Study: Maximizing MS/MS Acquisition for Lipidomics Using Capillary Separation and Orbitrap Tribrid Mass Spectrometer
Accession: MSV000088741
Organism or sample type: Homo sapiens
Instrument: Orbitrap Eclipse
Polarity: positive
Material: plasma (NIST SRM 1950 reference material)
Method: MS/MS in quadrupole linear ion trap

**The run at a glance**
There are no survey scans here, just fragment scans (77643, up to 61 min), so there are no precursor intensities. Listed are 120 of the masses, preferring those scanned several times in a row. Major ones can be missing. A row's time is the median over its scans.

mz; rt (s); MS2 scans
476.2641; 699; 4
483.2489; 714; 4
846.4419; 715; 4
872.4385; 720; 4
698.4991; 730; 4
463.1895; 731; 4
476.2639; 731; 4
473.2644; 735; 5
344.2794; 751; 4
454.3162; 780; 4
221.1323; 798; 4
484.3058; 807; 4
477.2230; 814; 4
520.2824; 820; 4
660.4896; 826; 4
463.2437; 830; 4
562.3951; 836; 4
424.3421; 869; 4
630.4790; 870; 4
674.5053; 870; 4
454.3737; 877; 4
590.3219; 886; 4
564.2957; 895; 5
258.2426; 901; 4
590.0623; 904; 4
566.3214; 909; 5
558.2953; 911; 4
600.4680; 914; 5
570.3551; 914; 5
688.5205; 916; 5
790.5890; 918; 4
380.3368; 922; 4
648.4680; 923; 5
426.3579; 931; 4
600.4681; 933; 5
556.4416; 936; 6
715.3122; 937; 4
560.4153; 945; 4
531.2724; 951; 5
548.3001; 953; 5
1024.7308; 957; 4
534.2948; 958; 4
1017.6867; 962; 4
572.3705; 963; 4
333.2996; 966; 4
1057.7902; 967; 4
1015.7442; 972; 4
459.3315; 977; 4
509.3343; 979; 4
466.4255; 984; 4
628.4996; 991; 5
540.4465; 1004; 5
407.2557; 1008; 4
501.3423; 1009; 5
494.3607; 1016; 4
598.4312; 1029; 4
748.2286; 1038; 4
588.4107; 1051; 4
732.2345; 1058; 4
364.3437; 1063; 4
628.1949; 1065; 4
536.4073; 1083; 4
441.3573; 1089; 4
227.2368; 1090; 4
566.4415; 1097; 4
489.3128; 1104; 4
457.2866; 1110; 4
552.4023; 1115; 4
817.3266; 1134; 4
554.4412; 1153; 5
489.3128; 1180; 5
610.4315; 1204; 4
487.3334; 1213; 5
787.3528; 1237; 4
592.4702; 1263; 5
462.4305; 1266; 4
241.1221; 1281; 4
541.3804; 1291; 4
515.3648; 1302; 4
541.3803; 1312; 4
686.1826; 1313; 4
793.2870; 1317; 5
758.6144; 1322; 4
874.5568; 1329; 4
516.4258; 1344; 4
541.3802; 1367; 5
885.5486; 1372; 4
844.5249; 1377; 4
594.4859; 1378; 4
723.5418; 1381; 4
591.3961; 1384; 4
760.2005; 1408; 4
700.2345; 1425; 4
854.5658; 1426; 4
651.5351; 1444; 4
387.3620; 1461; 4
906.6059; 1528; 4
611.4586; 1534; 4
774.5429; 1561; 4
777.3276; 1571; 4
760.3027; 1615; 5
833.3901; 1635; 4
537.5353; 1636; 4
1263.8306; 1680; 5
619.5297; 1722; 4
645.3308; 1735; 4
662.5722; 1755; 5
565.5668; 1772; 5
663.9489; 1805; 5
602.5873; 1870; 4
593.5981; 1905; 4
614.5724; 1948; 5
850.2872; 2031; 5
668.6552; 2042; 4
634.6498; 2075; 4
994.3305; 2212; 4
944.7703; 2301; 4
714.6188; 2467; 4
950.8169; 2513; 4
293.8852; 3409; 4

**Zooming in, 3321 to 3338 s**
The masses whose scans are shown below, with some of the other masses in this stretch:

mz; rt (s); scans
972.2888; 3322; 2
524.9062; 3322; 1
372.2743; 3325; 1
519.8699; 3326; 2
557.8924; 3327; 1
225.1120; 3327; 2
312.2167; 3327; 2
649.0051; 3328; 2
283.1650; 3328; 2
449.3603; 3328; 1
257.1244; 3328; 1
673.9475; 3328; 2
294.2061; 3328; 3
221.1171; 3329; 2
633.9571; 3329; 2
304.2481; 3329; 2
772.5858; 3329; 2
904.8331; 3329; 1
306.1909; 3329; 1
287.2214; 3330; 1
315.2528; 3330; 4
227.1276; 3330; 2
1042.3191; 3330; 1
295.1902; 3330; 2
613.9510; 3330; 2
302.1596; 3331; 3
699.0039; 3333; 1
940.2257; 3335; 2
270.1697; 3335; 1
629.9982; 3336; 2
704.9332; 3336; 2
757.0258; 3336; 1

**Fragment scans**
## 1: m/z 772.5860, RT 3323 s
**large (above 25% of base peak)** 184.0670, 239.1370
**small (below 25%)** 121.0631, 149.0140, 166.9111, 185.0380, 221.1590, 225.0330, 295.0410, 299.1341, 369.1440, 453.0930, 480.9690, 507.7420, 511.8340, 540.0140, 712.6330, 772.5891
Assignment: Ion formula probably C43H83NO8P+. Much of the strong signal is not assigned to this ion.

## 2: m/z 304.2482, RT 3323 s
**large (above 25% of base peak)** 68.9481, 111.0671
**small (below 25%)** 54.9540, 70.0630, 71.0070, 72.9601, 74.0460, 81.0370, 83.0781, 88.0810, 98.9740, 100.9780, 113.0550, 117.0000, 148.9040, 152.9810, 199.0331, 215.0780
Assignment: Ion formula probably C16H34NO4+.

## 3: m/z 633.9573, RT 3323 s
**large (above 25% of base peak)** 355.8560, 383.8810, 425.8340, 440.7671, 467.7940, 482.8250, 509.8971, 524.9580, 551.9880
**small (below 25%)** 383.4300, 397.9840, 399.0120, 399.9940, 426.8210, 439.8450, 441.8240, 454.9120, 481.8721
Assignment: Reads as inorganic or metal-containing ion. Estimated probability 0.65.

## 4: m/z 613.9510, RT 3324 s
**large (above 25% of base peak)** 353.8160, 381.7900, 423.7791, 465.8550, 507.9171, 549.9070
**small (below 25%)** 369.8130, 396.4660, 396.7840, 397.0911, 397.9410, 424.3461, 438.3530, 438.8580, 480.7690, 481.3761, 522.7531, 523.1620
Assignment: Reads as inorganic or metal-containing ion. Estimated probability 0.65.

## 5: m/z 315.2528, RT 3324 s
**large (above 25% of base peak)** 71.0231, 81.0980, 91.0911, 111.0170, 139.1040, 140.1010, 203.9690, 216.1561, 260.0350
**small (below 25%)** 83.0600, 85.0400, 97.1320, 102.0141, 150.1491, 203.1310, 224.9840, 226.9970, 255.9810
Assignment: Ion formula probably C18H35O4+. This scan alone may not settle the call. Much of the strong signal is not assigned to this ion.

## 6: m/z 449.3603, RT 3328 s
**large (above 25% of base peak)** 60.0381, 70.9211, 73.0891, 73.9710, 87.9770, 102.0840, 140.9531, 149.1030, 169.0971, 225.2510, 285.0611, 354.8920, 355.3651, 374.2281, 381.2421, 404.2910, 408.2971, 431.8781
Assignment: Ion formula probably C26H50NaO4+. This ion alone may not settle the call. Much of the strong signal is not assigned to this ion.

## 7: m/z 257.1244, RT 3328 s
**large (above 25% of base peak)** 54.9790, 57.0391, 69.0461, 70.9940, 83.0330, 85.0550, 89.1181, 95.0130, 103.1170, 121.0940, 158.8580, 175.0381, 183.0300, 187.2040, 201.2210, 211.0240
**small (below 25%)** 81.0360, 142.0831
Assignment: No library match. No formula scored well.

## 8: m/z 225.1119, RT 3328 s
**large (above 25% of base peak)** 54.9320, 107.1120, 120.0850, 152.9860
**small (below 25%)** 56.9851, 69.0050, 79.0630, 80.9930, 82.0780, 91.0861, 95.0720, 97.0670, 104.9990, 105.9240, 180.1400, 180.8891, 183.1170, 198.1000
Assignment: Composition C12H17O4+; not identified further. This scan alone may not settle the call. Much of the strong signal is not assigned to this ion.

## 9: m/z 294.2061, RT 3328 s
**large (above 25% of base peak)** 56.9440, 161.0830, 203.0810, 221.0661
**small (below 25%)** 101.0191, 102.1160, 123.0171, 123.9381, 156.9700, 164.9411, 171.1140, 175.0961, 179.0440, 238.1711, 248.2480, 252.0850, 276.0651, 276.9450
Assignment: Ion formula probably C17H28NO3+. Much of the strong signal is not assigned to this ion.

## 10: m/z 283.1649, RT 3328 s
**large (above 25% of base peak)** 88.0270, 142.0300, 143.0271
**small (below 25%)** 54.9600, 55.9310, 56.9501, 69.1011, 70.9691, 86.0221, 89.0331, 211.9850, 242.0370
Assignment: Ion formula probably C14H23N2O4+. This scan alone may not settle the call.

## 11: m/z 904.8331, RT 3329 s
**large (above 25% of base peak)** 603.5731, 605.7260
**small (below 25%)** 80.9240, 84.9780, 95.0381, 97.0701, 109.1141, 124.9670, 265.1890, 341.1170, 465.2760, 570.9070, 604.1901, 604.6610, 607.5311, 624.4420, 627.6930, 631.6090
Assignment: Ion formula probably C57H110NO6+.

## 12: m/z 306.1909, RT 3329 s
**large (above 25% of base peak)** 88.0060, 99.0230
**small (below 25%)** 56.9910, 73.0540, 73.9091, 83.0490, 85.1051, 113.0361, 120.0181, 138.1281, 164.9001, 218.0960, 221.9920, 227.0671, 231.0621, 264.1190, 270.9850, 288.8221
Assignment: Ion formula probably C14H28NO6+. Estimated probability 0.66.
Annotated peaks:
- 83.0490: C5H7O+
- 138.1281: C9H16N+

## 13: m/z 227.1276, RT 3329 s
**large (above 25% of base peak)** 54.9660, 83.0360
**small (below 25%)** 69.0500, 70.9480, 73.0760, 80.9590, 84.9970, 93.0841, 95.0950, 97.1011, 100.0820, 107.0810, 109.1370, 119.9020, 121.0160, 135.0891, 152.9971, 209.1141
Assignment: Composition C12H19O4+; not identified further. This scan alone may not settle the call. Much of the strong signal is not assigned to this ion.

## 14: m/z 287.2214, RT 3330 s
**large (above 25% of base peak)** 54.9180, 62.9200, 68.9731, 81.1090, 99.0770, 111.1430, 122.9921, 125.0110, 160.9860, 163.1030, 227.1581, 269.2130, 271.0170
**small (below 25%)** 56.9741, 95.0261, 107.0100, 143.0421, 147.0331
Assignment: Ion formula probably C16H31O4+. Much of the strong signal is not assigned to this ion.

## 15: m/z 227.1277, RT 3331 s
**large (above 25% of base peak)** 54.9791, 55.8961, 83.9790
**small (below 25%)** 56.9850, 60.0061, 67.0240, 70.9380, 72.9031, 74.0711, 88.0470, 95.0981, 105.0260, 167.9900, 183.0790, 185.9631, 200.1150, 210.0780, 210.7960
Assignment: Composition C12H19O4+; not identified further. This scan alone may not settle the call. Much of the strong signal is not assigned to this ion.

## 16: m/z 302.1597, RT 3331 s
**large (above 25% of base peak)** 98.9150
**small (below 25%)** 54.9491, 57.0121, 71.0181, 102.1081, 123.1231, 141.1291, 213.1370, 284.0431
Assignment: Composition C14H24NO6+; not identified further. This scan alone may not settle the call. Much of the strong signal is not assigned to this ion.

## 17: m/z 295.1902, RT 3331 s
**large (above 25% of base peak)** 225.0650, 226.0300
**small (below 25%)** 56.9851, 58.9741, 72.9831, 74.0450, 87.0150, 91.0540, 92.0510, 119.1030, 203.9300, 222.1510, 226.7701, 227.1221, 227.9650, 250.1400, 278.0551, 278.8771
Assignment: Reads as siloxane background ion. This scan alone may not settle the call. Estimated probability 0.93.

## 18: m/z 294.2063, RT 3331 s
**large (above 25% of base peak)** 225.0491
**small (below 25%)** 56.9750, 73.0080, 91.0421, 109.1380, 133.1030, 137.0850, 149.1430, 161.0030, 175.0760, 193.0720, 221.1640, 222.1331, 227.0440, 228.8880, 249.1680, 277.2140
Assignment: Ion formula probably C17H28NO3+. Much of the strong signal is not assigned to this ion.

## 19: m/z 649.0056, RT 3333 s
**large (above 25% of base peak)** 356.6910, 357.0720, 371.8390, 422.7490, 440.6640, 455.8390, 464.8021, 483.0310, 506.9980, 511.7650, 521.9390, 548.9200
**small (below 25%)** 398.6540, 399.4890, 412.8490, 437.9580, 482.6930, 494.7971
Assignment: Reads as inorganic or metal-containing ion. Estimated probability 0.65.

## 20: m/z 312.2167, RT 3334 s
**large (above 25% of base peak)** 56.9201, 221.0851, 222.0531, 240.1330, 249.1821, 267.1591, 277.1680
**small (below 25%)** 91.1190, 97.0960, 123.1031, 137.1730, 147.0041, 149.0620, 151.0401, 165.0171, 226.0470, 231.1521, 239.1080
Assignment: Ion formula probably C17H30NO4+. Much of the strong signal is not assigned to this ion.

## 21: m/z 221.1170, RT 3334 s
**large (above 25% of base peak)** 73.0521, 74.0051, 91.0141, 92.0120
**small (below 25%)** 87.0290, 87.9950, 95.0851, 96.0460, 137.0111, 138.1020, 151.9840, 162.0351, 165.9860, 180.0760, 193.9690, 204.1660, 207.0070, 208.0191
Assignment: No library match. No formula scored well.

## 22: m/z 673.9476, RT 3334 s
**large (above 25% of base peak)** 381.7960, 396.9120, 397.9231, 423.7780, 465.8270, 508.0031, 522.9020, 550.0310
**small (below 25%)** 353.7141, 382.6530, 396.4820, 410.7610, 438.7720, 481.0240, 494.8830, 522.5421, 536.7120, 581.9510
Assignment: Reads as inorganic or metal-containing ion. Estimated probability 0.65.

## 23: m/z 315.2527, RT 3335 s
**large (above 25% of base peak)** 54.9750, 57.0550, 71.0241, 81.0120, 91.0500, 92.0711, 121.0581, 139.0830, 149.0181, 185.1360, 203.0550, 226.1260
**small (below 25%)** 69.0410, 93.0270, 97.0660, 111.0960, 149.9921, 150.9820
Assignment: Composition C18H35O4+; not identified further. This scan alone may not settle the call. Much of the strong signal is not assigned to this ion.

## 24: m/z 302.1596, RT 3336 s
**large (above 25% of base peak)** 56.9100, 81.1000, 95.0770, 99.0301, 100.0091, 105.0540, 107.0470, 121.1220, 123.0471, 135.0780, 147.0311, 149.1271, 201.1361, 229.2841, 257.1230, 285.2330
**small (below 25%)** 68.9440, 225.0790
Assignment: Composition C14H24NO6+; not identified further. This scan alone may not settle the call. Much of the strong signal is not assigned to this ion.

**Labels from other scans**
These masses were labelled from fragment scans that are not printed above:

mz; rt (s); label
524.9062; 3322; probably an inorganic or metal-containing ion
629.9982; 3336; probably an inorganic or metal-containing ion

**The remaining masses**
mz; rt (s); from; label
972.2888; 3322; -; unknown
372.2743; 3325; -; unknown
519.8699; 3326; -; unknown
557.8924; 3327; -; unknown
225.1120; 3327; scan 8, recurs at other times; probably C12H17O4+ (the spectrum may be mixed) (perhaps background, or a peak's tail)
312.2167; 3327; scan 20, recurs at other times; tentatively C17H30NO4+ (the spectrum may be mixed) (perhaps background, or a peak's tail)
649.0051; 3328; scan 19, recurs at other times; probably an inorganic or metal-containing ion (perhaps background, or a peak's tail)
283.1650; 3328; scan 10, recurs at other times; tentatively C14H23N2O4+ (perhaps background, or a peak's tail)
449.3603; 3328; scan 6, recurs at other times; tentatively C26H50NaO4+ (the spectrum may be mixed) (perhaps background, or a peak's tail)
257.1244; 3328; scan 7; unknown
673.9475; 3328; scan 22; probably an inorganic or metal-containing ion
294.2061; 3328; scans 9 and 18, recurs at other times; tentatively C17H28NO3+ (the spectrum may be mixed) (perhaps background, or a peak's tail)
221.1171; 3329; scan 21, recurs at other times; unknown (perhaps background, or a peak's tail)
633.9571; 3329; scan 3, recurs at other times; probably an inorganic or metal-containing ion (perhaps background, or a peak's tail)
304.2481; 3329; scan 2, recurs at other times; tentatively C16H34NO4+ (perhaps background, or a peak's tail)
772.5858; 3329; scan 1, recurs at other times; tentatively C43H83NO8P+ (the spectrum may be mixed) (perhaps background, or a peak's tail)
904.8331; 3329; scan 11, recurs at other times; tentatively C57H110NO6+ (perhaps background, or a peak's tail)
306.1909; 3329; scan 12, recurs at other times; tentatively C14H28NO6+ (perhaps background, or a peak's tail)
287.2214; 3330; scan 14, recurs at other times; tentatively C16H31O4+ (the spectrum may be mixed) (perhaps background, or a peak's tail)
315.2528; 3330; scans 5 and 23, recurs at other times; tentatively C18H35O4+ (the spectrum may be mixed) (perhaps background, or a peak's tail)
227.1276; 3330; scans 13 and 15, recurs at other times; probably C12H19O4+ (the spectrum may be mixed) (perhaps background, or a peak's tail)
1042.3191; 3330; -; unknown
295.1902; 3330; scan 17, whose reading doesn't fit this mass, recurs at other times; unknown (perhaps background, or a peak's tail)
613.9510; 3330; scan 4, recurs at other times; probably an inorganic or metal-containing ion (perhaps background, or a peak's tail)
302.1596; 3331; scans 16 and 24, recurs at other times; probably C14H24NO6+ (the spectrum may be mixed) (perhaps background, or a peak's tail)
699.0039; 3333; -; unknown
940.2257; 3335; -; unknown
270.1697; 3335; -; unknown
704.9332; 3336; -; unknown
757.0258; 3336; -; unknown